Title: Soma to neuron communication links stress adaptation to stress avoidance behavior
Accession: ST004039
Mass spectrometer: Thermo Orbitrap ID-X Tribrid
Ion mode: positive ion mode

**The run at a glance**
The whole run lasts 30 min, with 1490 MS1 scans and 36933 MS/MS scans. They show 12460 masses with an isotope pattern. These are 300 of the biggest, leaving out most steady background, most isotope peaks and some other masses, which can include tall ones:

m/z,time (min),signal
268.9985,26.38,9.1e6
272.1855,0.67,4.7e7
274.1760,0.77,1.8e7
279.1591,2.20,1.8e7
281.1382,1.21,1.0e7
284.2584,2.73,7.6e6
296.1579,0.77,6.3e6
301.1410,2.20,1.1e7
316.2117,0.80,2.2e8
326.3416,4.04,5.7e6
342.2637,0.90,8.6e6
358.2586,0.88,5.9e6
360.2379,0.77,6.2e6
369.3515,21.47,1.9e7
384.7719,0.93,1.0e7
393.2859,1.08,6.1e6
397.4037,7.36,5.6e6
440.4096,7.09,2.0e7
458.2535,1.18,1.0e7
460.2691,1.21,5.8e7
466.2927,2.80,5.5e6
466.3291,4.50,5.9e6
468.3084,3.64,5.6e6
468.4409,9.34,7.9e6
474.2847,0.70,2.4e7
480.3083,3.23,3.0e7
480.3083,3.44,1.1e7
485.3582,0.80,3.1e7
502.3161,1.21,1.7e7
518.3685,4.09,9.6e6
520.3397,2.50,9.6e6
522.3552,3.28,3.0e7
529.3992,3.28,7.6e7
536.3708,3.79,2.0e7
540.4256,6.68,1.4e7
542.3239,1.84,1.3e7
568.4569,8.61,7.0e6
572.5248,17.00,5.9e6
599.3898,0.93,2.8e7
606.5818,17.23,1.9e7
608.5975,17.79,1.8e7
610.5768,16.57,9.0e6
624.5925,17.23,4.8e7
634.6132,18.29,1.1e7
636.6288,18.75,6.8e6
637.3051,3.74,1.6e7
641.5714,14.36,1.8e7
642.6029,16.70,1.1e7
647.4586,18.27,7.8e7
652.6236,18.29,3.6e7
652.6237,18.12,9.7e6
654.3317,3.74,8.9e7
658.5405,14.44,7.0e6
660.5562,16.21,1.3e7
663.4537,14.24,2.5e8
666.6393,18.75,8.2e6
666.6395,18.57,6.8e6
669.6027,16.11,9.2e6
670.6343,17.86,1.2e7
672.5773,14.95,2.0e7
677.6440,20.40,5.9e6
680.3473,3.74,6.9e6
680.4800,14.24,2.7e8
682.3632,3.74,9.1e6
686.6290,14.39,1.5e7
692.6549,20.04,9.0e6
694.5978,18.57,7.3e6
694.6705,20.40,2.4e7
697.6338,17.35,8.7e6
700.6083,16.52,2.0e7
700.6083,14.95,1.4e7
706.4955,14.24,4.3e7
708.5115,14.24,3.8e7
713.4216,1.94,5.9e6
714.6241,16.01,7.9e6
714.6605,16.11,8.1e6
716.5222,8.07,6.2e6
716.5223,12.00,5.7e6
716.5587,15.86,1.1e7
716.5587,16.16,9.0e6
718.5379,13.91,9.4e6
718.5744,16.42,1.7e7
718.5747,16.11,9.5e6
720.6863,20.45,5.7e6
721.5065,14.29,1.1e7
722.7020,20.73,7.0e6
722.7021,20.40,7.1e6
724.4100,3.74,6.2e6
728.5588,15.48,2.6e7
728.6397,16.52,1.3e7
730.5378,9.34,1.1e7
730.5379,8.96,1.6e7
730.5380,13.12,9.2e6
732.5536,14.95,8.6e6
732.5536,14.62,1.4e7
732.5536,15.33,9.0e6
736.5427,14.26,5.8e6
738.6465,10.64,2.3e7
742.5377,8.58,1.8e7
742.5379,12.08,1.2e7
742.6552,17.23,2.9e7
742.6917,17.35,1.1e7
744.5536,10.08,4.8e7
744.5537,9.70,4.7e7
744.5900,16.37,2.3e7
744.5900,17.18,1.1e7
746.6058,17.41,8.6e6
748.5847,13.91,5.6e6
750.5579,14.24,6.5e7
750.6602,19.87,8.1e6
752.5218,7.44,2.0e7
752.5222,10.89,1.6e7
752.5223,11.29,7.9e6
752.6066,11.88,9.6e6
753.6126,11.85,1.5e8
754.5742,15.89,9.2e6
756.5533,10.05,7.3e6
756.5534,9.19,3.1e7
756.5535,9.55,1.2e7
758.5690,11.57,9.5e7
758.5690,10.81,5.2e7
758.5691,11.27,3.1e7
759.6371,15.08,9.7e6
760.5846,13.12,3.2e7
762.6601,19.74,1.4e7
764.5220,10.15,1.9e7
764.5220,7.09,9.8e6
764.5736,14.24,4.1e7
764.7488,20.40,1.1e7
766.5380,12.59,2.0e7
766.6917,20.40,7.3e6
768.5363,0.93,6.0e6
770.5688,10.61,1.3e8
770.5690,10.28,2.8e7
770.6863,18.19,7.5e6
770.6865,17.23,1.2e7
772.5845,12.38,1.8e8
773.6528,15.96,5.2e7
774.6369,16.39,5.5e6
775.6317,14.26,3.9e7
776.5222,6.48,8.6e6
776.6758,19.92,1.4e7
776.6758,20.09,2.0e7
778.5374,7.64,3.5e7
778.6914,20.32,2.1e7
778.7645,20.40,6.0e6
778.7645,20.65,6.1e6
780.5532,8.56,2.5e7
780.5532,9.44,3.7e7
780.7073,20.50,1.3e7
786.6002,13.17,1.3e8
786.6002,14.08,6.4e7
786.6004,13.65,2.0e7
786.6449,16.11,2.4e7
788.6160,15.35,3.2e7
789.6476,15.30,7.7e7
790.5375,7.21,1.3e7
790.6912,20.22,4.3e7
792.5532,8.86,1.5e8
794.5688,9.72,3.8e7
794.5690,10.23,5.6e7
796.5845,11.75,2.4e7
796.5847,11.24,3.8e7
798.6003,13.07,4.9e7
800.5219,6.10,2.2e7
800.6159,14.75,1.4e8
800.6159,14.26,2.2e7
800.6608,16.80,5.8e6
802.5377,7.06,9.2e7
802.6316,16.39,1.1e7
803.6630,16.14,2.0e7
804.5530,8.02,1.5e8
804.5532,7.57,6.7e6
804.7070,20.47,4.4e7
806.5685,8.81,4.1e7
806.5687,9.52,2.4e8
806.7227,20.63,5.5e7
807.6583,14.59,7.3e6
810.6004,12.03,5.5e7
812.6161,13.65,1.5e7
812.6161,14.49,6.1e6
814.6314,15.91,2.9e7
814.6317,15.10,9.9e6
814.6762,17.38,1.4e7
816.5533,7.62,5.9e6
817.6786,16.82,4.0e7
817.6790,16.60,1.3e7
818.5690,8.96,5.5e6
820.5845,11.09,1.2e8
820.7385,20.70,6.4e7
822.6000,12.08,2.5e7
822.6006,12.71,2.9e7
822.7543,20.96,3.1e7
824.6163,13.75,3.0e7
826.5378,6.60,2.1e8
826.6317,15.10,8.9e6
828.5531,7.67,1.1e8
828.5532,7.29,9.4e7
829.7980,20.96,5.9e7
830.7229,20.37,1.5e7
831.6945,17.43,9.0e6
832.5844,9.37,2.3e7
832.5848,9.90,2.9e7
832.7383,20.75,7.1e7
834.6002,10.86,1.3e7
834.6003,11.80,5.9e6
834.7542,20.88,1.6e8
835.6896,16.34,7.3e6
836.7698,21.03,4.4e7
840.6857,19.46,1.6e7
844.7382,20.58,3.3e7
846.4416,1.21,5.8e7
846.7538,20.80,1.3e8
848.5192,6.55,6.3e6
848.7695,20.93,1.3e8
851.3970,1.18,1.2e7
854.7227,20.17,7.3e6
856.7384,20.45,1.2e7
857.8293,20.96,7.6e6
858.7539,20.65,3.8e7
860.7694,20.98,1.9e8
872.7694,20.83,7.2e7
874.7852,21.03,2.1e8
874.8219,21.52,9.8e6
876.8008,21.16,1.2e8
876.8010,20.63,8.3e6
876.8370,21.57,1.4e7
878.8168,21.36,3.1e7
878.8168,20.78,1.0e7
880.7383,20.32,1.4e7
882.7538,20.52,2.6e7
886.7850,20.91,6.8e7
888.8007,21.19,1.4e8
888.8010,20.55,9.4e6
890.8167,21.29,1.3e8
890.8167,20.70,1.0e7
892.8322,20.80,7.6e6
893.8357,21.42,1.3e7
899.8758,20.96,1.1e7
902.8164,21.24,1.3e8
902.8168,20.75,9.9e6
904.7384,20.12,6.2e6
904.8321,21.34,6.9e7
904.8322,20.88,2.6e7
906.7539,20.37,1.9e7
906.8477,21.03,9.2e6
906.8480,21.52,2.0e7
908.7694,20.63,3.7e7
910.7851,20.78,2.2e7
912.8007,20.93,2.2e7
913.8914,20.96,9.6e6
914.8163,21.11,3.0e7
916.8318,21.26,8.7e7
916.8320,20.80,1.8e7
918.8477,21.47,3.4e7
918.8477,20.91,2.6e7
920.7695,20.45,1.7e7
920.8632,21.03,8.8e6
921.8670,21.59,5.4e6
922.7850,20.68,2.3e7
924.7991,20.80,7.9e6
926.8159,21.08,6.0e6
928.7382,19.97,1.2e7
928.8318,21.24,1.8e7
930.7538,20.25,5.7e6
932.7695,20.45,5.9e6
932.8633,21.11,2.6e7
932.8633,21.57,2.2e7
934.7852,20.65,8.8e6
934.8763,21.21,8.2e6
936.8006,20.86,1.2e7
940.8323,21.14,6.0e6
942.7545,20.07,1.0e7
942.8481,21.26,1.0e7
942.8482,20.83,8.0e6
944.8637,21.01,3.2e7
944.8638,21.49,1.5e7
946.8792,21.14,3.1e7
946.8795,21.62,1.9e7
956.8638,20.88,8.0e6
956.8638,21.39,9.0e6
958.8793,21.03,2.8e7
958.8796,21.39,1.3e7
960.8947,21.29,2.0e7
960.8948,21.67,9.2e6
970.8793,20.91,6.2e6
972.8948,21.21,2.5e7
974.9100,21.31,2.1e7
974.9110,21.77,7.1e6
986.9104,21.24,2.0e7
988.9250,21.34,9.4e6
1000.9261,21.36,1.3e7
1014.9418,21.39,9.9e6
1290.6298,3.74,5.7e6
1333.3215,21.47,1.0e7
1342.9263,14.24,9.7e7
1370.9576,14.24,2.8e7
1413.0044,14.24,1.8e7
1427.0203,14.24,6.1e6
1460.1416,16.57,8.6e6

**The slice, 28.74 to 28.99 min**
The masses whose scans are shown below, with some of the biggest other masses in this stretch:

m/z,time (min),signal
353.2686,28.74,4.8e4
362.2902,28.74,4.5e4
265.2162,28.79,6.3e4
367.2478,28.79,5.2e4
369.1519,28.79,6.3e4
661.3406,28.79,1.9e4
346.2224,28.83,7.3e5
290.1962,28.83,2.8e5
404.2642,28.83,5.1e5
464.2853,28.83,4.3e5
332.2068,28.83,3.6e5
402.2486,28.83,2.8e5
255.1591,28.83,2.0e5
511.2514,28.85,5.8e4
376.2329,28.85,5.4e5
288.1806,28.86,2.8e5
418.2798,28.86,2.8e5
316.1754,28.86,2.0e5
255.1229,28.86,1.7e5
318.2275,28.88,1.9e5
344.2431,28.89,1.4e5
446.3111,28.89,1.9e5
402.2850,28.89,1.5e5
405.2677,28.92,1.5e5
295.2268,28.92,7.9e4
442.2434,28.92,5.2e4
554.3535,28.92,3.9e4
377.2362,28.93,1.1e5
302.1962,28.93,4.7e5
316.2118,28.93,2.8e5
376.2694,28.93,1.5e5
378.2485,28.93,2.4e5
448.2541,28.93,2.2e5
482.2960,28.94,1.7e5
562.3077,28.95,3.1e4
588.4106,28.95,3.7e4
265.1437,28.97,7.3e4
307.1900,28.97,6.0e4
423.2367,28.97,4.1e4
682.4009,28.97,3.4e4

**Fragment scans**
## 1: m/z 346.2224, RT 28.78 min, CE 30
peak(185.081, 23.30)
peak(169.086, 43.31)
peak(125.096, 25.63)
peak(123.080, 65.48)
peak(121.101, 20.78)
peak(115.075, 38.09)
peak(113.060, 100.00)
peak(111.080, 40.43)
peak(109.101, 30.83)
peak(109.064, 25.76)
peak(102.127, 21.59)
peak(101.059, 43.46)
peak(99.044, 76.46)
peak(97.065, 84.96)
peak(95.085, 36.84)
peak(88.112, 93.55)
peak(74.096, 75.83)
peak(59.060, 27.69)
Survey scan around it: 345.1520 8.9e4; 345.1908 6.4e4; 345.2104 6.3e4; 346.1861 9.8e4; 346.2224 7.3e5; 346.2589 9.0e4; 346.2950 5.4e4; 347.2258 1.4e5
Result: The ion is C17H32NO6+. Estimated probability 0.97.
Peaks: 185.081 = C9H13O4+; 169.086 = C9H13O3+; 125.096 = C8H13O+; 123.080 = C8H11O+; 121.101 = C9H13+; 115.075 = C6H11O2+; 113.060 = C6H9O2+; 111.080 = C7H11O+; 109.101 = C8H13+; 109.064 = C7H9O+; 101.059 = C5H9O2+; 99.044 = C5H7O2+; 97.065 = C6H9O+; 95.085 = C7H11+

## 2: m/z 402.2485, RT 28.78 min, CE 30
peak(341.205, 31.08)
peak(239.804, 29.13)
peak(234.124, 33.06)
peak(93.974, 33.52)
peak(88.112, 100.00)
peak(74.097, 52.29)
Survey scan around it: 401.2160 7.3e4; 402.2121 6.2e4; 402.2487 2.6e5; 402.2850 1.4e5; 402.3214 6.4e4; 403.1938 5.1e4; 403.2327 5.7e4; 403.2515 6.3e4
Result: The ion is C20H36NO7+. This ion alone may not settle the call. Estimated probability 0.95.
Peaks: 88.112 = C5H14N+; 74.097 = C4H12N+

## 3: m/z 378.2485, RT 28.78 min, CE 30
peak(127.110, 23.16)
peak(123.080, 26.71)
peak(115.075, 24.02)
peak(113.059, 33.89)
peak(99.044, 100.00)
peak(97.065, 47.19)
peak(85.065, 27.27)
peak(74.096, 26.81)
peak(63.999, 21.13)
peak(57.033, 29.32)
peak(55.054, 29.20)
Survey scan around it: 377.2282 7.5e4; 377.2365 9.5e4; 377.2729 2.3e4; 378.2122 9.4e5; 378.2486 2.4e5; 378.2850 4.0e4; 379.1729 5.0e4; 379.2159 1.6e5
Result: The ion is C18H36NO7+. Estimated probability 0.98.
Peaks: 123.080 = C8H11O+; 115.075 = C6H11O2+; 113.059 = C6H9O2+; 99.044 = C5H7O2+; 97.065 = C6H9O+; 85.065 = C5H9O+; 57.033 = C3H5O+; 55.054 = C4H7+

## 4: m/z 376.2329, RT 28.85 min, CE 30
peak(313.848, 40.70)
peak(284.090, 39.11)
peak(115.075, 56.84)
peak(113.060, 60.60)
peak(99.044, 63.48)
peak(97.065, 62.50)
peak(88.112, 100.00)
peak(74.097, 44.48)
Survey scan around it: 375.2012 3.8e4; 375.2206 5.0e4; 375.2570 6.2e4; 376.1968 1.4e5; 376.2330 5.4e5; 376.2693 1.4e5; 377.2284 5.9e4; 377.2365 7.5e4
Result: Best ion formula, uncertain: C18H34NO7+. Estimated probability 0.67.
Peaks: 115.075 = C6H11O2+; 113.060 = C6H9O2+; 99.044 = C5H7O2+; 97.065 = C6H9O+; 88.112 = C5H14N+; 74.097 = C4H12N+

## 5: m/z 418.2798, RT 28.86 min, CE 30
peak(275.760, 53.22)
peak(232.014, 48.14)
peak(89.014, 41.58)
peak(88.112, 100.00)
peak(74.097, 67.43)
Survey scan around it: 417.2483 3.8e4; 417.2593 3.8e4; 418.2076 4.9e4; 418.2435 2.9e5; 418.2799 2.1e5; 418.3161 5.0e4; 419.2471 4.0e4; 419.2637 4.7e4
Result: The ion is C21H40NO7+. A better scan would help confirm this. Estimated probability 0.91. The spectrum may be mixed.
Peaks: 88.112 = C5H14N+; 74.097 = C4H12N+

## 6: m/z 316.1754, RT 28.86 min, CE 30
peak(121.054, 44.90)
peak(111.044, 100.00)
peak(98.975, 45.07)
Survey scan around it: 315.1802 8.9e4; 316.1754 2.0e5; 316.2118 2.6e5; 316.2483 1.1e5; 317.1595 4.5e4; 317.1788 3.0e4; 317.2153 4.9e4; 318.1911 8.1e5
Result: Best ion formula, uncertain: C15H26NO6+. Estimated probability 0.64. The spectrum may be mixed.
Peaks: 111.044 = C6H7O2+

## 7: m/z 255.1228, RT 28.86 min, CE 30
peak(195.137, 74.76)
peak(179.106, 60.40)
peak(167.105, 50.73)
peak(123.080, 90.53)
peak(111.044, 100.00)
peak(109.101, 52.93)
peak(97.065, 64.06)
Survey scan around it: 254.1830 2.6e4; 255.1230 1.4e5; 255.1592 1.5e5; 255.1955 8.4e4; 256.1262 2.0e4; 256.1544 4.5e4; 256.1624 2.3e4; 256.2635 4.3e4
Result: Best ion formula, uncertain: C13H19O5+. A better scan would help confirm this. Estimated probability 0.83. The spectrum may be mixed.
Peaks: 179.106 = C11H15O2+ (loss of C2H4O3); 123.080 = C8H11O+; 111.044 = C6H7O2+; 109.101 = C8H13+; 97.065 = C6H9O+

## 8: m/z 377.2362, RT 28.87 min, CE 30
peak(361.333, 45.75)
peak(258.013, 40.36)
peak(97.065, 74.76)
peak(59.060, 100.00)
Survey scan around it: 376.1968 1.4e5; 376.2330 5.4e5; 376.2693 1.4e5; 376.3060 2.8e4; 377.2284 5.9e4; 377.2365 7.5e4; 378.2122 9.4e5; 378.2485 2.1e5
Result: Best ion formula, uncertain: C18H34NO7+. What was isolated is the M+1 isotope of that ion. The spectrum may be mixed.

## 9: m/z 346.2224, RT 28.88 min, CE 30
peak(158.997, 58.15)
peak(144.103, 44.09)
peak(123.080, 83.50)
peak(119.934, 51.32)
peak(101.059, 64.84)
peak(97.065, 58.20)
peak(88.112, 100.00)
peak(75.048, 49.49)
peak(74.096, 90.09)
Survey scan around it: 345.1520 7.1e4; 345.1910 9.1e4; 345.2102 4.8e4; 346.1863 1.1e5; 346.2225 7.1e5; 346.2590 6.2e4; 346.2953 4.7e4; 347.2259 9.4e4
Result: Best ion formula, uncertain: C17H32NO6+. A better scan would help confirm this. Estimated probability 0.88.
Peaks: 144.103 = C7H14NO2+; 123.080 = C8H11O+; 101.059 = C5H9O2+; 97.065 = C6H9O+; 88.112 = C5H14N+; 74.096 = C4H12N+

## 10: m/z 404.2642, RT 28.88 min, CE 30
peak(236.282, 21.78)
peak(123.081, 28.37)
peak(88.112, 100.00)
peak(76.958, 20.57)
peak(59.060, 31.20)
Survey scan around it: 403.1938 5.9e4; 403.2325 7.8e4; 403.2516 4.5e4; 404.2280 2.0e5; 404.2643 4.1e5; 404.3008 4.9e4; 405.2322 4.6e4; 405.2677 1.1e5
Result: Best ion formula, uncertain: C20H38NO7+. A better scan would help confirm this. Estimated probability 0.88.
Peaks: 123.081 = C8H11O+; 88.112 = C5H14N+

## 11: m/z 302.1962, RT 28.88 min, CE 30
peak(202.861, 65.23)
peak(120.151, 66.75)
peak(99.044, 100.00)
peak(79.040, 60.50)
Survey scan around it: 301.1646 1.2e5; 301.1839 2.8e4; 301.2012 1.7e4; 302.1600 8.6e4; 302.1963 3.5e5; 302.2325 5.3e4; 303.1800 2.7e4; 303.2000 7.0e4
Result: Best ion formula, uncertain: C15H28NO5+.

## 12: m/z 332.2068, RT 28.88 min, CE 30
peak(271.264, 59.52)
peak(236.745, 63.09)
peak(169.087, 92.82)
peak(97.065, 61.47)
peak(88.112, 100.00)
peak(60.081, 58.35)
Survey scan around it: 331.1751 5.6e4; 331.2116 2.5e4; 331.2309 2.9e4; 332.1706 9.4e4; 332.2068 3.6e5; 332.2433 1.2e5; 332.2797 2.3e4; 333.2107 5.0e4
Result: Best ion formula, uncertain: C16H30NO6+. A better scan would help confirm this. Estimated probability 0.83.
Peaks: 97.065 = C6H9O+; 88.112 = C5H14N+; 60.081 = C3H10N+

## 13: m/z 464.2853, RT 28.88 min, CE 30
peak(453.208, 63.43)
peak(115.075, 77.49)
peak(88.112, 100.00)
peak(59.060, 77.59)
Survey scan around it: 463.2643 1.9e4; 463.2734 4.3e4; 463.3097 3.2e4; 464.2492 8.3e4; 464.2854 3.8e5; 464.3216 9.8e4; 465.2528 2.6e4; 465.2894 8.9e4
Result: Best ion formula, uncertain: C22H42NO9+. A better scan would help confirm this. Estimated probability 0.74.
Peaks: 115.075 = C6H11O2+

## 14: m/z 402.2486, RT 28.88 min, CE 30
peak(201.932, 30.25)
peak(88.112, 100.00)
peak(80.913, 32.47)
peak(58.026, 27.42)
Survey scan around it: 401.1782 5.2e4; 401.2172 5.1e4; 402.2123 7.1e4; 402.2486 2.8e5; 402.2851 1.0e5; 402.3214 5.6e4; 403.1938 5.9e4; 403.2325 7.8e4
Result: Best ion formula, uncertain: C20H36NO7+. A better scan would help confirm this. Estimated probability 0.77.
Peaks: 88.112 = C5H14N+

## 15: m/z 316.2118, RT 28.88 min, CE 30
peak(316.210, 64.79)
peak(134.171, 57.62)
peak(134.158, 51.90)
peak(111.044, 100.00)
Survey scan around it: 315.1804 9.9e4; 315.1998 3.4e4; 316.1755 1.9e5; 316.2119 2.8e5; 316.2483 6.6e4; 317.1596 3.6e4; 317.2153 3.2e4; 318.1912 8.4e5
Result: The ion is C16H30NO5+. A better scan would help confirm this. The spectrum may be mixed.

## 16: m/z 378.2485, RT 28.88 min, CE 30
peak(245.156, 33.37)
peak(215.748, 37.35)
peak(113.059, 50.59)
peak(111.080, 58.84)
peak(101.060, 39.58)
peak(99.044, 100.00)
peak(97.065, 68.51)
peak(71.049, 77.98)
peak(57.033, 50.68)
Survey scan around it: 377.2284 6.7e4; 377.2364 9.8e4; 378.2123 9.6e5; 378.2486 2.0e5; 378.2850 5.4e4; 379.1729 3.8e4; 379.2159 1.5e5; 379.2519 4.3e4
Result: The ion is C18H36NO7+. Estimated probability 0.96.
Peaks: 113.059 = C6H9O2+; 111.080 = C7H11O+; 101.060 = C5H9O2+; 99.044 = C5H7O2+; 97.065 = C6H9O+; 71.049 = C4H7O+; 57.033 = C3H5O+

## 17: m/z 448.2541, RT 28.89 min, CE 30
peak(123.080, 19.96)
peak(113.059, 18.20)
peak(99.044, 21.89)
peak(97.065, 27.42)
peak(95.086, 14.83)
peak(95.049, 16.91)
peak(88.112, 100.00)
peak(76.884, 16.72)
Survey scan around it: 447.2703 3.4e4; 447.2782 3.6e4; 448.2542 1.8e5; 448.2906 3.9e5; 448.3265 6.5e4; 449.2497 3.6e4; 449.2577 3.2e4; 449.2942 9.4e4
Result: Fragments with one fitting formula: 123.080 C8H11O+, 113.059 C6H9O2+, 99.044 C5H7O2+, 97.065 C6H9O+, 95.086 C7H11+, 95.049 C6H7O+, 88.112 C5H14N+. The spectrum may be mixed.

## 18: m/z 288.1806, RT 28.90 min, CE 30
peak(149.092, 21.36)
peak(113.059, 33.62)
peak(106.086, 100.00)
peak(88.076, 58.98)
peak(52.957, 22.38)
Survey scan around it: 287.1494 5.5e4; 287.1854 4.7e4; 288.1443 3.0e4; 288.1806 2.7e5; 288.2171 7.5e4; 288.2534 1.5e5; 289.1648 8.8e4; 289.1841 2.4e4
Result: The ion is C14H26NO5+. A better scan would help confirm this. Estimated probability 0.96.
Peaks: 113.059 = C6H9O2+; 106.086 = C4H12NO2+; 88.076 = C4H10NO+

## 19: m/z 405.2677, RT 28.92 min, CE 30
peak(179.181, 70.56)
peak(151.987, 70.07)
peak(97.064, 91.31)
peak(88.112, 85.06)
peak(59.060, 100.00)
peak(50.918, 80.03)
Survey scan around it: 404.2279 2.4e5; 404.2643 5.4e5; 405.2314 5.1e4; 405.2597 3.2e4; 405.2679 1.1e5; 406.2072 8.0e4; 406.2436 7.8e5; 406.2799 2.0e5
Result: Best ion formula, uncertain: C20H38NO7+. What was isolated is the M+1 isotope of that ion. The spectrum may be mixed.

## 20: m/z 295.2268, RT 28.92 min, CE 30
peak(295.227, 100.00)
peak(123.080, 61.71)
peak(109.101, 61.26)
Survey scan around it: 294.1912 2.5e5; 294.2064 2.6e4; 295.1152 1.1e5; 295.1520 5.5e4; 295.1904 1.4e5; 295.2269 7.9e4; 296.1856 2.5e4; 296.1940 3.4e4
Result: Best ion formula, uncertain: C18H31O3+. This ion alone may not settle the call. Estimated probability 0.87. The spectrum may be mixed.
Peaks: 295.227 = precursor; 123.080 = C8H11O+; 109.101 = C8H13+

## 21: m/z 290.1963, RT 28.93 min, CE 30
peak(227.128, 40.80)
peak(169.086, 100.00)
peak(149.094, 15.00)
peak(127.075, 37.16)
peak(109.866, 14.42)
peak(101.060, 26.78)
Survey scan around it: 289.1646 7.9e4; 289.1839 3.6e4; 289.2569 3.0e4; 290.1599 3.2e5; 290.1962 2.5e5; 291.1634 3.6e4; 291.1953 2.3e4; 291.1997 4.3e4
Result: Ion C14H28NO5+, likely [M+NH4]+ of C14H24O5; structure open. Much of the strong signal is not assigned to this ion. The spectrum may be mixed.

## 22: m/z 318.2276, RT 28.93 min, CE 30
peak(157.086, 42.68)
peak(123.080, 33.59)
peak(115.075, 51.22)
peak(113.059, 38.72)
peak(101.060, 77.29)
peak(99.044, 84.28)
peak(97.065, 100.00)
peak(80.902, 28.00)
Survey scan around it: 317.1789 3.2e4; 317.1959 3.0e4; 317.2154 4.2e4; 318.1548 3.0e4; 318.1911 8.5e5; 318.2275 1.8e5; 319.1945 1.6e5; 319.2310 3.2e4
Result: Best ion formula, uncertain: C16H32NO5+. Estimated probability 0.83. The spectrum may be mixed.
Peaks: 157.086 = C8H13O3+; 123.080 = C8H11O+; 115.075 = C6H11O2+; 113.059 = C6H9O2+; 101.060 = C5H9O2+; 99.044 = C5H7O2+; 97.065 = C6H9O+

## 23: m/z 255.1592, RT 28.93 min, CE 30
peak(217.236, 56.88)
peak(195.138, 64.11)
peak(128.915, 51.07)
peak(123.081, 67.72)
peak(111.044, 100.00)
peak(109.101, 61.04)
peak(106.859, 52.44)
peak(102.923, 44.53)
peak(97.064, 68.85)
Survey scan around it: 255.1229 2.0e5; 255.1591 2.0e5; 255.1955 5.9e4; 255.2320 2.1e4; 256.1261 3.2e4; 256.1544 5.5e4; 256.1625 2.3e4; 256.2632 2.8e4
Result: Best ion formula, uncertain: C14H23O4+. A better scan would help confirm this. Estimated probability 0.85. The spectrum may be mixed.
Peaks: 195.138 = C12H19O2+ (loss of C2H4O2); 123.081 = C8H11O+; 111.044 = C6H7O2+; 109.101 = C8H13+; 97.064 = C6H9O+

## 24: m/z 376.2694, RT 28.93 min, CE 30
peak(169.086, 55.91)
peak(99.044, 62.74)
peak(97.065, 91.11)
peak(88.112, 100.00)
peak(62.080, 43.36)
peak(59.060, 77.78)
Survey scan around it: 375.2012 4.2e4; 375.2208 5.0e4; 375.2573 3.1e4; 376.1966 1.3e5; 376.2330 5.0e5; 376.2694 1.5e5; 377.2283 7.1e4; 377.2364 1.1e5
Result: Best ion formula, uncertain: C19H38NO6+. A better scan would help confirm this. Estimated probability 0.70. The spectrum may be mixed.
Peaks: 169.086 = C9H13O3+; 99.044 = C5H7O2+; 97.065 = C6H9O+; 88.112 = C5H14N+

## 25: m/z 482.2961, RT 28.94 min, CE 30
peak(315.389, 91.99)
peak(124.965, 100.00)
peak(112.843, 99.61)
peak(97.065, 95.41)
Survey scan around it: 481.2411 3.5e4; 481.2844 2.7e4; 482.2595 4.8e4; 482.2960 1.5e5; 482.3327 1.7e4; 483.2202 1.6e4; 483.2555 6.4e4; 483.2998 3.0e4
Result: Best ion formula, uncertain: C22H44NO10+. This ion alone may not settle the call. Much of the strong signal is not assigned to this ion.

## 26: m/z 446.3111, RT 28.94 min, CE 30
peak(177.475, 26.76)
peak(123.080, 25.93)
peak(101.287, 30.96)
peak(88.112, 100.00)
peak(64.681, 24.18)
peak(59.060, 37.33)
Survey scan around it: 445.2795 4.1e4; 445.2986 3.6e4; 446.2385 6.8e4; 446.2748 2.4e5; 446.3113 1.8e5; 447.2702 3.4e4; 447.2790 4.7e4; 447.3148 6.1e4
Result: Best ion formula, uncertain: C23H44NO7+. A better scan would help confirm this. Estimated probability 0.72. The spectrum may be mixed.
Peaks: 123.080 = C8H11O+; 88.112 = C5H14N+

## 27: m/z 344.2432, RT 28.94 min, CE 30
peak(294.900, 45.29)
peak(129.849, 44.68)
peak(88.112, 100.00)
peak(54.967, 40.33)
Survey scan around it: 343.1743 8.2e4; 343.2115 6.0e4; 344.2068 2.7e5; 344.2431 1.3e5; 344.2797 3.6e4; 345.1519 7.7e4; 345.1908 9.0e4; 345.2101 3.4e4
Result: Best ion formula, uncertain: C18H34NO5+. A better scan would help confirm this. Much of the strong signal is not assigned to this ion. The spectrum may be mixed.

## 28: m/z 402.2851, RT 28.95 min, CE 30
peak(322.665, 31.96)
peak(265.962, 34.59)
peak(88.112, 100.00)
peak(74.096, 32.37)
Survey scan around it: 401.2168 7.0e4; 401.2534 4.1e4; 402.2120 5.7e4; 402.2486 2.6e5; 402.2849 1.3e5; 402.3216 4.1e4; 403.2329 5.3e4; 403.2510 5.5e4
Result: Best ion formula, uncertain: C21H40NO6+. Estimated probability 0.67. The spectrum may be mixed.
Peaks: 88.112 = C5H14N+; 74.096 = C4H12N+

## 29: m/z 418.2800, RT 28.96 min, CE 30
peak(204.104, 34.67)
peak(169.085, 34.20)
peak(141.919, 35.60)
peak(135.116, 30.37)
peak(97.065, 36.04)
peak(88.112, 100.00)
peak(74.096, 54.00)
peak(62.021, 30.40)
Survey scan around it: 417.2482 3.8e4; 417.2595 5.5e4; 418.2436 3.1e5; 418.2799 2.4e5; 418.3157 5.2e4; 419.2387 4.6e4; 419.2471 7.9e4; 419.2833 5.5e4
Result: The ion is C21H40NO7+. A better scan would help confirm this. Estimated probability 0.91. The spectrum may be mixed.
Peaks: 169.085 = C9H13O3+; 135.116 = C10H15+; 97.065 = C6H9O+; 88.112 = C5H14N+; 74.096 = C4H12N+

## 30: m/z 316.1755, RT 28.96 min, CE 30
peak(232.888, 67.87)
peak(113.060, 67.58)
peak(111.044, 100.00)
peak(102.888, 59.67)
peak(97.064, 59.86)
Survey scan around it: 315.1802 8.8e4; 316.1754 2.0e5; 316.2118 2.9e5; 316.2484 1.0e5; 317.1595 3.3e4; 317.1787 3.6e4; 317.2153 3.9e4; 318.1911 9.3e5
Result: The ion is C15H26NO6+. A better scan would help confirm this. Estimated probability 0.91. The spectrum may be mixed.
Peaks: 113.060 = C6H9O2+; 111.044 = C6H7O2+; 97.064 = C6H9O+

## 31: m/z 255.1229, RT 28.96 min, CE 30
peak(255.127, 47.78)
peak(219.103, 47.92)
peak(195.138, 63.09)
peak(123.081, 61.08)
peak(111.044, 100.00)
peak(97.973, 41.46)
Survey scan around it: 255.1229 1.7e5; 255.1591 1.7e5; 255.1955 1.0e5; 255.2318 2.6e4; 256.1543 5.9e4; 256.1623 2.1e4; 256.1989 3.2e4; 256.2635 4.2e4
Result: Best ion formula, uncertain: C13H19O5+. A better scan would help confirm this. Estimated probability 0.71. The spectrum may be mixed.
Peaks: 123.081 = C8H11O+; 111.044 = C6H7O2+

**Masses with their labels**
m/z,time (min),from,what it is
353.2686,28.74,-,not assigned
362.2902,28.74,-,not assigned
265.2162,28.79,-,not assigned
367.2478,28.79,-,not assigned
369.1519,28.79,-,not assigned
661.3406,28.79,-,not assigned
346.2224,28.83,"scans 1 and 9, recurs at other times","C17H32NO6+ (perhaps background, or a peak's tail)"
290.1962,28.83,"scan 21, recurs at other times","probably C14H24O5 [M+NH4]+ (the spectrum may be mixed) (perhaps background, or a peak's tail)"
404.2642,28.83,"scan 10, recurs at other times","tentatively C20H38NO7+ (perhaps background, or a peak's tail)"
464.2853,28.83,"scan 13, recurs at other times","tentatively C22H42NO9+ (perhaps background, or a peak's tail)"
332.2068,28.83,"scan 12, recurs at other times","tentatively C16H30NO6+ (perhaps background, or a peak's tail)"
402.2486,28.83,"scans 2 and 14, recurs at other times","probably C20H36NO7+ (perhaps background, or a peak's tail)"
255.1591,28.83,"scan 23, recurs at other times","tentatively C14H23O4+ (the spectrum may be mixed) (perhaps background, or a peak's tail)"
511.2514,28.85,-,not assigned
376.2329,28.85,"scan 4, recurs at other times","tentatively C18H34NO7+ (perhaps background, or a peak's tail)"
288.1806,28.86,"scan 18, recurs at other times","probably C14H26NO5+ (perhaps background, or a peak's tail)"
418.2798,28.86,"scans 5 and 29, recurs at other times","probably C21H40NO7+ (the spectrum may be mixed) (perhaps background, or a peak's tail)"
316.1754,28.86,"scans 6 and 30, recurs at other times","tentatively C15H26NO6+ (the spectrum may be mixed) (perhaps background, or a peak's tail)"
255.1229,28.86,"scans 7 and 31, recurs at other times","tentatively C13H19O5+ (the spectrum may be mixed) (perhaps background, or a peak's tail)"
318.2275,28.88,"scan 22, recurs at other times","tentatively C16H32NO5+ (the spectrum may be mixed) (perhaps background, or a peak's tail)"
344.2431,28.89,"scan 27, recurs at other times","tentatively C18H34NO5+ (the spectrum may be mixed) (perhaps background, or a peak's tail)"
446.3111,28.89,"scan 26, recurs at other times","tentatively C23H44NO7+ (the spectrum may be mixed) (perhaps background, or a peak's tail)"
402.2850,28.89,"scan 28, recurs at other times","tentatively C21H40NO6+ (the spectrum may be mixed) (perhaps background, or a peak's tail)"
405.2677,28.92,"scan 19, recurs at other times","perhaps an isotope peak of C20H38NO7+ (perhaps background, or a peak's tail)"
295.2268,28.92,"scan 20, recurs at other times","tentatively C18H31O3+ (the spectrum may be mixed) (perhaps background, or a peak's tail)"
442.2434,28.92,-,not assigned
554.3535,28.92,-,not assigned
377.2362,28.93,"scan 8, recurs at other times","perhaps an isotope peak of C18H34NO7+ (perhaps background, or a peak's tail)"
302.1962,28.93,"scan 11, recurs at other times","tentatively C15H28NO5+ (perhaps background, or a peak's tail)"
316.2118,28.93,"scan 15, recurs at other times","probably C16H30NO5+ (the spectrum may be mixed) (perhaps background, or a peak's tail)"
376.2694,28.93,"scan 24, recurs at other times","tentatively C19H38NO6+ (the spectrum may be mixed) (perhaps background, or a peak's tail)"
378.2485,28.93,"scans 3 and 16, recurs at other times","C18H36NO7+ (perhaps background, or a peak's tail)"
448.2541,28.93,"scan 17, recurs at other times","not assigned (perhaps background, or a peak's tail)"
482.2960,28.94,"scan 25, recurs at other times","tentatively C22H44NO10+ (the spectrum may be mixed) (perhaps background, or a peak's tail)"
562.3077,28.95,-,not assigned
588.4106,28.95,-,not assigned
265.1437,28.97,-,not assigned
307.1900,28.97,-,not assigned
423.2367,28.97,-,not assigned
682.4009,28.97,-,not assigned